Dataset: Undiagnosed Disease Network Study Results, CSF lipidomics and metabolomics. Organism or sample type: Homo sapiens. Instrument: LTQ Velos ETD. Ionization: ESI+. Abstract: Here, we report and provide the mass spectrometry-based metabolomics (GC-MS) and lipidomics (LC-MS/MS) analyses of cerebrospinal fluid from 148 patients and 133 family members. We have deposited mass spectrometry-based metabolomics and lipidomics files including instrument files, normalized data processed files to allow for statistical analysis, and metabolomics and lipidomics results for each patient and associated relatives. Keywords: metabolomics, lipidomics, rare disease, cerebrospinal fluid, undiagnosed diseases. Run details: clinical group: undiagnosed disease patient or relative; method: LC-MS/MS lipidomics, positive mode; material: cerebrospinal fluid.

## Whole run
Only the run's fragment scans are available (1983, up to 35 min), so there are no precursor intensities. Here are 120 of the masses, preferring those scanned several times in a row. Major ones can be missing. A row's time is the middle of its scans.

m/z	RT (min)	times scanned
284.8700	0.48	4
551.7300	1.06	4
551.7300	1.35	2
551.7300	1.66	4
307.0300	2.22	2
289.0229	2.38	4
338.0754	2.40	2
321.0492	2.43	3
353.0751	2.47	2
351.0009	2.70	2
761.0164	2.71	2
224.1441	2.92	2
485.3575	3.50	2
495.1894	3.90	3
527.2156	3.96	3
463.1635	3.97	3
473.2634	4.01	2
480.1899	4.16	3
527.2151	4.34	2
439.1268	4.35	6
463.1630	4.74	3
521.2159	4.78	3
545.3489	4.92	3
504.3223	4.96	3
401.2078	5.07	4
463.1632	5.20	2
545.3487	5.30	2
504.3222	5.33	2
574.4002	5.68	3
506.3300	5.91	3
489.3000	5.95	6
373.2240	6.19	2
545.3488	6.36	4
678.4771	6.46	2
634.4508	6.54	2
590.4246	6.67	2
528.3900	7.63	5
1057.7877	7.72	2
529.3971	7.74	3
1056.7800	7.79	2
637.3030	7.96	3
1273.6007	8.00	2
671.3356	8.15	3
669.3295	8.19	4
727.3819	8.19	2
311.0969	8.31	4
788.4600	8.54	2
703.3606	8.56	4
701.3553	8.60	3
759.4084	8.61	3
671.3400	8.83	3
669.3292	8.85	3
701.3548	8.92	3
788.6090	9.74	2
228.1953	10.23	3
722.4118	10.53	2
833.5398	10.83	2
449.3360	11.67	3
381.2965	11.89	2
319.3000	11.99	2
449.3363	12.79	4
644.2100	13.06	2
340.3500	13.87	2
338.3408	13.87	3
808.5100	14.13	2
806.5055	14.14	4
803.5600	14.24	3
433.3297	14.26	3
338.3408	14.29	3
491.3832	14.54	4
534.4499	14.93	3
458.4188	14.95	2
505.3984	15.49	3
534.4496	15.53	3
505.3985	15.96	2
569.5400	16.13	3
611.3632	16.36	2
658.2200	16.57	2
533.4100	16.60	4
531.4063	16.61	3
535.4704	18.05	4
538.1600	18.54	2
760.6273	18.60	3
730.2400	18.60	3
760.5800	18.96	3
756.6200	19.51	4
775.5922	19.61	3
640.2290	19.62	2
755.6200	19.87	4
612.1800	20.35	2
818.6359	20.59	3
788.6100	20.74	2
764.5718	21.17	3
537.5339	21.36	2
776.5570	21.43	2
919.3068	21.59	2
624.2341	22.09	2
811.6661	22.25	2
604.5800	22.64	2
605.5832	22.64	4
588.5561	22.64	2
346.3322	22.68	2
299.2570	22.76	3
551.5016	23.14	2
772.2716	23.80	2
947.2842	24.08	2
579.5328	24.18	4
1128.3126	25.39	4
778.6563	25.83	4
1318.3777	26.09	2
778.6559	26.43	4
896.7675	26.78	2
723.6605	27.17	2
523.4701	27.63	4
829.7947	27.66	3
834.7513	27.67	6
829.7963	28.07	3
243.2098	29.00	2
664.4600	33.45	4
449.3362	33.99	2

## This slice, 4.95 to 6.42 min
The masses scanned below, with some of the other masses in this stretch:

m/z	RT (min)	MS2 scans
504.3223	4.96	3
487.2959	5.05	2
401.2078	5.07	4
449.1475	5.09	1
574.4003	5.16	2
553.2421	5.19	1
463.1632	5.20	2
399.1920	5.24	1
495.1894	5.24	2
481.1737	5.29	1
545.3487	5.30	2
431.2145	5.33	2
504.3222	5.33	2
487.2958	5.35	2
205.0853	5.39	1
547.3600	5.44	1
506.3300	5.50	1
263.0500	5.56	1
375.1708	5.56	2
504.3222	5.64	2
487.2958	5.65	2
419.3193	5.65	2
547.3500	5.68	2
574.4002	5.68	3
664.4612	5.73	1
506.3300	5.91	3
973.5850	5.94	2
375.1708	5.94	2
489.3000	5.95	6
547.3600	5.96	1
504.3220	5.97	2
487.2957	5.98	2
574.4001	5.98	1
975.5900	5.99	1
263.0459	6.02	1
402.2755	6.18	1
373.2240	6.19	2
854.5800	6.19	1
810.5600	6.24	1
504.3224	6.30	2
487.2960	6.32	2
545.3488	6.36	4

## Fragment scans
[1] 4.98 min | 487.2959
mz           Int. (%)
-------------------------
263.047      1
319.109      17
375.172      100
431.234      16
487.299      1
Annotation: [M+H]+ of C29H43O4P; best candidate, uncertain: CC(C)(C)c1cc2c(c(C(C)(C)C)c1)OP(=O)(O)Oc1c(cc(C(C)(C)C)cc1C(C)(C)C)C2.
Chance of each structure for C29H43O4P [M+H]+:
  CC(C)(C)c1cc2c(c(C(C)(C)C)c1)OP(=O)(O)Oc1c(cc(C(C)(C)C)cc1C(C)(C)C)C2 0.54
  CC(C)(C)c1ccc2c(C(C)(C)C)c1Cc1c(C(C)(C)C)ccc(c1C(C)(C)C)OP(=O)(O)O2 0.04
  COP1(=O)Oc2c(cc(C(C)(C)C)cc2C(C)(C)C)-c2cc(C(C)(C)C)cc(C(C)(C)C)c2O1 0.04
  CC(C)(C)c1cc2c(c(C(C)(C)C)c1)Cc1c(cc(C(C)(C)C)cc1C(C)(C)C)OP(=O)(O)O2 0.04
  not listed 0.34
Peaks:
  m/z 487.299 precursor
  m/z 431.234 C25H36O4P+ (C4H8 lost)
  m/z 375.172 C21H28O4P+ (C8H16 lost)
  m/z 319.109 C17H20O4P+ (C12H24 lost)

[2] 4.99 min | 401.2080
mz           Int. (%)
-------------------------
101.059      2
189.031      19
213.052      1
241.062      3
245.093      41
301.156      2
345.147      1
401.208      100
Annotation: Ranked ion formulas (unconfirmed): C20H34O6P+ 0.38. By mass alone: 101.059 C5H9O2+.

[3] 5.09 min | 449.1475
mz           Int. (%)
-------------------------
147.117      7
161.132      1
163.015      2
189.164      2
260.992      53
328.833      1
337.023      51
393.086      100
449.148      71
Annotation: Ranked ion formulas (unconfirmed): C19H31O8P2+ 0.55; C24H27NaO5P+ 0.20. If right, neutral C19H30O8P2, [M+H]+. Under C19H31O8P2+: fragment formulas: 393.086 C15H23O8P2+, 337.023 C11H15O8P2+, 260.992 C5H11O8P2+, 147.117 C11H15+. Losses from the precursor: C4H8 to 393.086.

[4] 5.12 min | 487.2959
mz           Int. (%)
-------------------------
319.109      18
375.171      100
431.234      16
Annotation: [M+H]+ of C29H43O4P; best candidate, uncertain: CC(C)(C)c1cc2c(c(C(C)(C)C)c1)OP(=O)(O)Oc1c(cc(C(C)(C)C)cc1C(C)(C)C)C2.
Chance of each structure for C29H43O4P [M+H]+:
  CC(C)(C)c1cc2c(c(C(C)(C)C)c1)OP(=O)(O)Oc1c(cc(C(C)(C)C)cc1C(C)(C)C)C2 0.53
  CC(C)(C)c1ccc2c(C(C)(C)C)c1Cc1c(C(C)(C)C)ccc(c1C(C)(C)C)OP(=O)(O)O2 0.04
  COP1(=O)Oc2c(cc(C(C)(C)C)cc2C(C)(C)C)-c2cc(C(C)(C)C)cc(C(C)(C)C)c2O1 0.04
  CC(C)(C)c1cc2c(c(C(C)(C)C)c1)Cc1c(cc(C(C)(C)C)cc1C(C)(C)C)OP(=O)(O)O2 0.04
  not listed 0.35
Peaks:
  m/z 431.234 C25H36O4P+ (C4H8 lost)
  m/z 375.171 C21H28O4P+ (C8H16 lost)
  m/z 319.109 C17H20O4P+ (C12H24 lost)

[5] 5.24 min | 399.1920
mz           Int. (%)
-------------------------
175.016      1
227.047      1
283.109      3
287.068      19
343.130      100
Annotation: Ranked ion formulas (unconfirmed): C20H32O6P+ 0.58. If right, neutral C20H31O6P, [M+H]+. Under C20H32O6P+: fragments: 343.130 C16H24O6P+, 287.068 C12H16O6P+. Losses from the precursor: C4H8 to 343.130.

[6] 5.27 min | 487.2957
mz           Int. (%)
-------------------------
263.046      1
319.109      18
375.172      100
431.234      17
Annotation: [M+H]+ of C29H43O4P; best candidate, uncertain: CC(C)(C)c1cc2c(c(C(C)(C)C)c1)OP(=O)(O)Oc1c(cc(C(C)(C)C)cc1C(C)(C)C)C2. Likely class: Organic phosphoric acids and derivatives.
Chance of each structure for C29H43O4P [M+H]+:
  CC(C)(C)c1cc2c(c(C(C)(C)C)c1)OP(=O)(O)Oc1c(cc(C(C)(C)C)cc1C(C)(C)C)C2 0.54
  CC(C)(C)c1ccc2c(C(C)(C)C)c1Cc1c(C(C)(C)C)ccc(c1C(C)(C)C)OP(=O)(O)O2 0.04
  COP1(=O)Oc2c(cc(C(C)(C)C)cc2C(C)(C)C)-c2cc(C(C)(C)C)cc(C(C)(C)C)c2O1 0.04
  CC(C)(C)c1cc2c(c(C(C)(C)C)c1)Cc1c(cc(C(C)(C)C)cc1C(C)(C)C)OP(=O)(O)O2 0.04
  not listed 0.34
Peaks:
  m/z 431.234 C25H36O4P+ (C4H8 lost)
  m/z 375.172 C21H28O4P+ (C8H16 lost)
  m/z 319.109 C17H20O4P+ (C12H24 lost)

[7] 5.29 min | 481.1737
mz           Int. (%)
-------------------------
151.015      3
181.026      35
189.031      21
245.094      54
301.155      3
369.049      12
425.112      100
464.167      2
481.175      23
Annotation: Ranked ion formulas (unconfirmed): C20H35O9P2+ 0.42; C25H31NaO6P+ 0.21. Losses from the precursor: C4H8 to 425.112.

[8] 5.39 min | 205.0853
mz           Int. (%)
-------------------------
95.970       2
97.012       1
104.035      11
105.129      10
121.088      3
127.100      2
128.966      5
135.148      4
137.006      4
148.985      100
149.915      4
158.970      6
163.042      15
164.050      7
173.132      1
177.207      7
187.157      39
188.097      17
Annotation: Ion formula probably C12H13O3+. This scan alone may not settle the call. Much of the strong signal is not assigned to this ion.

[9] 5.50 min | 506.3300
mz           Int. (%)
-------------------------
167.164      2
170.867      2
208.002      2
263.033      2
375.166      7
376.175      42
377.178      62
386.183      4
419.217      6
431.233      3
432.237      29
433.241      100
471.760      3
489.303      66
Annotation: Ion formula probably C29H47NO4P+. What was isolated is the M+2 isotope of that ion.

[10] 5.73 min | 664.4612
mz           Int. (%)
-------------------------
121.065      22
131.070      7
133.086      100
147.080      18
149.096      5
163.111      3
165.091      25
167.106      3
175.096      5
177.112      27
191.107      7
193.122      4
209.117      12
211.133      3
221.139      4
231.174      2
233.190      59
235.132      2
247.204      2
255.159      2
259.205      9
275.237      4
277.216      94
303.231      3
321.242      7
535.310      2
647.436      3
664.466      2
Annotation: Likely formula C34H62O11 ([M+NH4]+, ion C34H66NO11+). Likely class: Benzene and substituted derivatives.
Chance of each structure for C34H62O11 [M+NH4]+:
  Oxtoxynol-10, CC(C)(C)CC(C)(C)c1ccc(OCCOCCOCCOCCOCCOCCOCCOCCOCCOCCO)cc1 0.47
  CCCCCCCCc1ccc(OCCOCCOCCOCCOCCOCCOCCOCCOCCOCCO)cc1 0.09
  CCCCCC(C)(C)c1ccc(OCCOCCOCCOCCOCCOCCOCCOCCOCCOCCO)cc1 0.03
  not listed 0.41
Peaks:
  m/z 664.466 precursor
  m/z 321.242 C20H33O3+
  m/z 277.216 C18H29O2+
  m/z 259.205 C18H27O+
  m/z 233.190 C16H25O+
  m/z 209.117 C12H17O3+
  m/z 191.107 C12H15O2+
  m/z 177.112 C8H17O4+
  m/z 175.096 C8H15O4+
  m/z 165.091 C10H13O2+
  m/z 149.096 C10H13O+
  m/z 147.080 C10H11O+
  m/z 133.086 C6H13O3+
  m/z 131.070 C6H11O3+
  m/z 121.065 C8H9O+

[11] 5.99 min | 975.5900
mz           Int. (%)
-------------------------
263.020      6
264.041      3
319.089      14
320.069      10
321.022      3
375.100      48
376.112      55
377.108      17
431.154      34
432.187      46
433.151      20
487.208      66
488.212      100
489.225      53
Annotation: Ion formula probably C58H87O8P2+. What was isolated is the M+2 isotope of that ion.

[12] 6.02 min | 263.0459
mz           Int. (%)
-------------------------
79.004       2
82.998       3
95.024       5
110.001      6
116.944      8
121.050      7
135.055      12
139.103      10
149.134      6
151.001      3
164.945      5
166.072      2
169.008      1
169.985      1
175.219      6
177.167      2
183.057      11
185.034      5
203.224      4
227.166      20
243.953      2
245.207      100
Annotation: By mass alone: 95.024 C4H3N2O+.

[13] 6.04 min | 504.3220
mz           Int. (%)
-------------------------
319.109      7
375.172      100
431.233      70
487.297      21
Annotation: Ion formula probably C29H47NO4P+.
Chance of each structure for C29H43O4P [M+NH4]+:
  CC(C)(C)c1cc2c(c(C(C)(C)C)c1)OP(=O)(O)Oc1c(cc(C(C)(C)C)cc1C(C)(C)C)C2 0.47
  not listed 0.53
Peaks:
  m/z 487.297 C29H44O4P+ (NH3 lost)
  m/z 431.233 C25H36O4P+ (C4H11N lost)
  m/z 375.172 C21H28O4P+ (C8H19N lost)
  m/z 319.109 C17H20O4P+ (C12H27N lost)

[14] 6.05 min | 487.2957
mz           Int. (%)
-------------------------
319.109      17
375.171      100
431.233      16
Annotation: [M+H]+ of C29H43O4P; best candidate, uncertain: CC(C)(C)c1cc2c(c(C(C)(C)C)c1)OP(=O)(O)Oc1c(cc(C(C)(C)C)cc1C(C)(C)C)C2. Likely class: Organic phosphoric acids and derivatives.
Chance of each structure for C29H43O4P [M+H]+:
  CC(C)(C)c1cc2c(c(C(C)(C)C)c1)OP(=O)(O)Oc1c(cc(C(C)(C)C)cc1C(C)(C)C)C2 0.53
  CC(C)(C)c1ccc2c(C(C)(C)C)c1Cc1c(C(C)(C)C)ccc(c1C(C)(C)C)OP(=O)(O)O2 0.04
  COP1(=O)Oc2c(cc(C(C)(C)C)cc2C(C)(C)C)-c2cc(C(C)(C)C)cc(C(C)(C)C)c2O1 0.04
  CC(C)(C)c1cc2c(c(C(C)(C)C)c1)Cc1c(cc(C(C)(C)C)cc1C(C)(C)C)OP(=O)(O)O2 0.04
  not listed 0.35
Peaks:
  m/z 431.233 C25H36O4P+ (C4H8 lost)
  m/z 375.171 C21H28O4P+ (C8H16 lost)
  m/z 319.109 C17H20O4P+ (C12H24 lost)

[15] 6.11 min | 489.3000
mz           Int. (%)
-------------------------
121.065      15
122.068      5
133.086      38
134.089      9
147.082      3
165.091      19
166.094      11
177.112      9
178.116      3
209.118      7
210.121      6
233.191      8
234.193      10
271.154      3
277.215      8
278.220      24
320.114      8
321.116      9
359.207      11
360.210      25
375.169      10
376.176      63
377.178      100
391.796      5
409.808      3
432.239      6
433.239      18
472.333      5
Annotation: Losses from the precursor: C4H8 to 433.239. By mass alone: 133.086 C6H13O3+, 121.065 C8H9O+. Commonly read as 133.086 (polyethylene glycol unit), though other structures fit.

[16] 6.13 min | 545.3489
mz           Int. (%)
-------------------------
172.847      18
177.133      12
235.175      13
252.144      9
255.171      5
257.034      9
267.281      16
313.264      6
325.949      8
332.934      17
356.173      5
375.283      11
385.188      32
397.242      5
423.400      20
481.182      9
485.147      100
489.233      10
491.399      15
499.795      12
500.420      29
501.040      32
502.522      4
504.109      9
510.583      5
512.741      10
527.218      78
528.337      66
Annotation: Ion formula probably C31H50N2O4P+. This ion alone may not settle the call. Much of the strong signal is not assigned to this ion.

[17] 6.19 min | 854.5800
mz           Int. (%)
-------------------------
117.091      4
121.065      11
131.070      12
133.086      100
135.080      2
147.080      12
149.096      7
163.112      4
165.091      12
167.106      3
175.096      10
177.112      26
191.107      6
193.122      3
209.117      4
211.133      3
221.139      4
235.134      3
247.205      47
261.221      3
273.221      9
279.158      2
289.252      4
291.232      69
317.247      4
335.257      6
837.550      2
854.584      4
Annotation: [M+NH4]+ of C43H80O15; a weak lead is CCCCCCCCCc1ccc(OCCOCCOCCOCCOCCOCCOCCOCCOCCOCCOCCOCCOCCOCCO)cc1 or something close to it. Likely class: Phenol ethers.
Chance of each structure for C43H80O15 [M+NH4]+:
  CCCCCCCCCc1ccc(OCCOCCOCCOCCOCCOCCOCCOCCOCCOCCOCCOCCOCCOCCO)cc1 0.23
  CCC(C)CCC(CC)c1ccc(OCCOCCOCCOCCOCCOCCOCCOCCOCCOCCOCCOCCOCCOCCO)cc1 0.04
  CCCCCCC(C)(C)c1ccc(OCCOCCOCCOCCOCCOCCOCCOCCOCCOCCOCCOCCOCCOCCO)cc1 0.03
  not listed 0.70
Peaks:
  m/z 854.584 precursor
  m/z 335.257 C21H35O3+
  m/z 291.232 C19H31O2+
  m/z 289.252 C20H33O+
  m/z 273.221 C19H29O+
  m/z 247.205 C17H27O+
  m/z 221.139 C10H21O5+
  m/z 209.117 C12H17O3+
  m/z 191.107 C12H15O2+
  m/z 177.112 C8H17O4+
  m/z 175.096 C8H15O4+
  m/z 165.091 C10H13O2+
  m/z 163.112 C11H15O+
  m/z 149.096 C10H13O+
  m/z 147.080 C10H11O+
  m/z 133.086 C6H13O3+
  m/z 131.070 C6H11O3+
  m/z 121.065 C8H9O+

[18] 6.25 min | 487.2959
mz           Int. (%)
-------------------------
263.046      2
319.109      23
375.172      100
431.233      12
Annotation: [M+H]+ of C29H43O4P; best candidate, uncertain: CC(C)(C)c1cc2c(c(C(C)(C)C)c1)OP(=O)(O)Oc1c(cc(C(C)(C)C)cc1C(C)(C)C)C2.
Chance of each structure for C29H43O4P [M+H]+:
  CC(C)(C)c1cc2c(c(C(C)(C)C)c1)OP(=O)(O)Oc1c(cc(C(C)(C)C)cc1C(C)(C)C)C2 0.54
  CC(C)(C)c1ccc2c(C(C)(C)C)c1Cc1c(C(C)(C)C)ccc(c1C(C)(C)C)OP(=O)(O)O2 0.04
  COP1(=O)Oc2c(cc(C(C)(C)C)cc2C(C)(C)C)-c2cc(C(C)(C)C)cc(C(C)(C)C)c2O1 0.04
  CC(C)(C)c1cc2c(c(C(C)(C)C)c1)Cc1c(cc(C(C)(C)C)cc1C(C)(C)C)OP(=O)(O)O2 0.04
  not listed 0.34
Peaks:
  m/z 431.233 C25H36O4P+ (C4H8 lost)
  m/z 375.172 C21H28O4P+ (C8H16 lost)
  m/z 319.109 C17H20O4P+ (C12H24 lost)

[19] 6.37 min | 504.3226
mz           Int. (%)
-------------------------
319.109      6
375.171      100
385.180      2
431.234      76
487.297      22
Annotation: Comes out with scan 18, and together they fit one molecule, C29H43O4P, as [M+H]+ there and [M+NH4]+ here. That would make the ion C29H47NO4P+.
Chance of each structure for C29H43O4P [M+NH4]+:
  CC(C)(C)c1cc2c(c(C(C)(C)C)c1)OP(=O)(O)Oc1c(cc(C(C)(C)C)cc1C(C)(C)C)C2 0.47
  not listed 0.53
Peaks:
  m/z 487.297 C29H44O4P+ (NH3 lost)
  m/z 431.234 C25H36O4P+ (C4H11N lost)
  m/z 375.171 C21H28O4P+ (C8H19N lost)
  m/z 319.109 C17H20O4P+ (C12H27N lost)

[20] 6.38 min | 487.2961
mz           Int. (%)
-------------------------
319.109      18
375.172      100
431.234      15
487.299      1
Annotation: [M+H]+ of C29H43O4P; best candidate, uncertain: CC(C)(C)c1cc2c(c(C(C)(C)C)c1)OP(=O)(O)Oc1c(cc(C(C)(C)C)cc1C(C)(C)C)C2.
Chance of each structure for C29H43O4P [M+H]+:
  CC(C)(C)c1cc2c(c(C(C)(C)C)c1)OP(=O)(O)Oc1c(cc(C(C)(C)C)cc1C(C)(C)C)C2 0.53
  CC(C)(C)c1ccc2c(C(C)(C)C)c1Cc1c(C(C)(C)C)ccc(c1C(C)(C)C)OP(=O)(O)O2 0.04
  COP1(=O)Oc2c(cc(C(C)(C)C)cc2C(C)(C)C)-c2cc(C(C)(C)C)cc(C(C)(C)C)c2O1 0.04
  CC(C)(C)c1cc2c(c(C(C)(C)C)c1)Cc1c(cc(C(C)(C)C)cc1C(C)(C)C)OP(=O)(O)O2 0.04
  not listed 0.35
Peaks:
  m/z 487.299 precursor
  m/z 431.234 C25H36O4P+ (C4H8 lost)
  m/z 375.172 C21H28O4P+ (C8H16 lost)
  m/z 319.109 C17H20O4P+ (C12H24 lost)

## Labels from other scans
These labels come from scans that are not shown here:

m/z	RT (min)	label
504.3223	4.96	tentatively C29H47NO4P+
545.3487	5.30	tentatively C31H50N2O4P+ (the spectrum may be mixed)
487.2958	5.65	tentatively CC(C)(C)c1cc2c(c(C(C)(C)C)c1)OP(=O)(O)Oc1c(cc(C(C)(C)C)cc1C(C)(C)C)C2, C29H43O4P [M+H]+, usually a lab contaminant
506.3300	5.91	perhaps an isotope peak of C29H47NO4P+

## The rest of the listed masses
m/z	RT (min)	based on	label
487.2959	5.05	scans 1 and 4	tentatively CC(C)(C)c1cc2c(c(C(C)(C)C)c1)OP(=O)(O)Oc1c(cc(C(C)(C)C)cc1C(C)(C)C)C2, C29H43O4P [M+H]+, usually a lab contaminant
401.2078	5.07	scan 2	unassigned
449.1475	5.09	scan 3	unassigned
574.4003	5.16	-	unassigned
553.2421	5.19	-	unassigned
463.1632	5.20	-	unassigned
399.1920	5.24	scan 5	unassigned
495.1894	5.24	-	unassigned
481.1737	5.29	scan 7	unassigned
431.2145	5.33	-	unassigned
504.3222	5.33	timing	probably [M+NH4]+ of the molecule that gives 487.2958 (C29H43O4P), usually a lab contaminant
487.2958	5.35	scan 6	tentatively CC(C)(C)c1cc2c(c(C(C)(C)C)c1)OP(=O)(O)Oc1c(cc(C(C)(C)C)cc1C(C)(C)C)C2, C29H43O4P [M+H]+, usually a lab contaminant
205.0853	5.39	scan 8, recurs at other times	tentatively C12H13O3+ (the spectrum may be mixed) (perhaps background, or a peak's tail)
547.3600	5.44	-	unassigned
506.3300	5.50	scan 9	perhaps an isotope peak of C29H47NO4P+
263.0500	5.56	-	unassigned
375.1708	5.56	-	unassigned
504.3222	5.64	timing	probably [M+NH4]+ of the molecule that gives 487.2958 (C29H43O4P), usually a lab contaminant
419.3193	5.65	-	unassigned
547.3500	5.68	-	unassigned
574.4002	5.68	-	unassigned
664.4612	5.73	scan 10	probably C34H62O11 [M+NH4]+
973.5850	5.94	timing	probably [2M+H]+ of the molecule that gives 487.2957 (C29H43O4P), usually a lab contaminant
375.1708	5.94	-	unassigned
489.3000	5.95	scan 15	unassigned
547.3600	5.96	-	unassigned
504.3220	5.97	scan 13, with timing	probably [M+NH4]+ of the molecule that gives 487.2957 (C29H43O4P), usually a lab contaminant
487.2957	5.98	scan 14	tentatively CC(C)(C)c1cc2c(c(C(C)(C)C)c1)OP(=O)(O)Oc1c(cc(C(C)(C)C)cc1C(C)(C)C)C2, C29H43O4P [M+H]+, usually a lab contaminant
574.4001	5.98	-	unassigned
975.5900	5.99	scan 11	perhaps an isotope peak of C58H87O8P2+
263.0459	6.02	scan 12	unassigned
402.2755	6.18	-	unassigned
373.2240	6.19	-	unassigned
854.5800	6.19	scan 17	tentatively CCCCCCCCCc1ccc(OCCOCCOCCOCCOCCOCCOCCOCCOCCOCCOCCOCCOCCOCCO)cc1 or an isomer, C43H80O15 [M+NH4]+, usually a lab contaminant
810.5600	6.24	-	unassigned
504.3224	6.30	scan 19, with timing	probably [M+NH4]+ of the molecule that gives 487.2960 (C29H43O4P), usually a lab contaminant
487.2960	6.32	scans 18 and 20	tentatively CC(C)(C)c1cc2c(c(C(C)(C)C)c1)OP(=O)(O)Oc1c(cc(C(C)(C)C)cc1C(C)(C)C)C2, C29H43O4P [M+H]+, usually a lab contaminant
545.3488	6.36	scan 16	tentatively C31H50N2O4P+ (the spectrum may be mixed)

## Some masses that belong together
- At 5.35 min, 2 masses probably come from one molecule, tentatively CC(C)(C)c1cc2c(c(C(C)(C)C)c1)OP(=O)(O)Oc1c(cc(C(C)(C)C)cc1C(C)(C)C)C2 (C29H43O4P), usually a lab contaminant: 487.2958 [M+H]+ and 504.3222 [M+NH4]+.
- At 5.65 min, 2 masses probably come from one molecule, tentatively CC(C)(C)c1cc2c(c(C(C)(C)C)c1)OP(=O)(O)Oc1c(cc(C(C)(C)C)cc1C(C)(C)C)C2 (C29H43O4P), usually a lab contaminant: 487.2958 [M+H]+ and 504.3222 [M+NH4]+.
- At 5.98 min, 3 masses probably come from one molecule, tentatively CC(C)(C)c1cc2c(c(C(C)(C)C)c1)OP(=O)(O)Oc1c(cc(C(C)(C)C)cc1C(C)(C)C)C2 (C29H43O4P), usually a lab contaminant: 487.2957 [M+H]+, 504.3220 [M+NH4]+ and 973.5850 [2M+H]+.
- At 6.32 min, 2 masses probably come from one molecule, tentatively CC(C)(C)c1cc2c(c(C(C)(C)C)c1)OP(=O)(O)Oc1c(cc(C(C)(C)C)cc1C(C)(C)C)C2 (C29H43O4P), usually a lab contaminant: 487.2960 [M+H]+ and 504.3224 [M+NH4]+.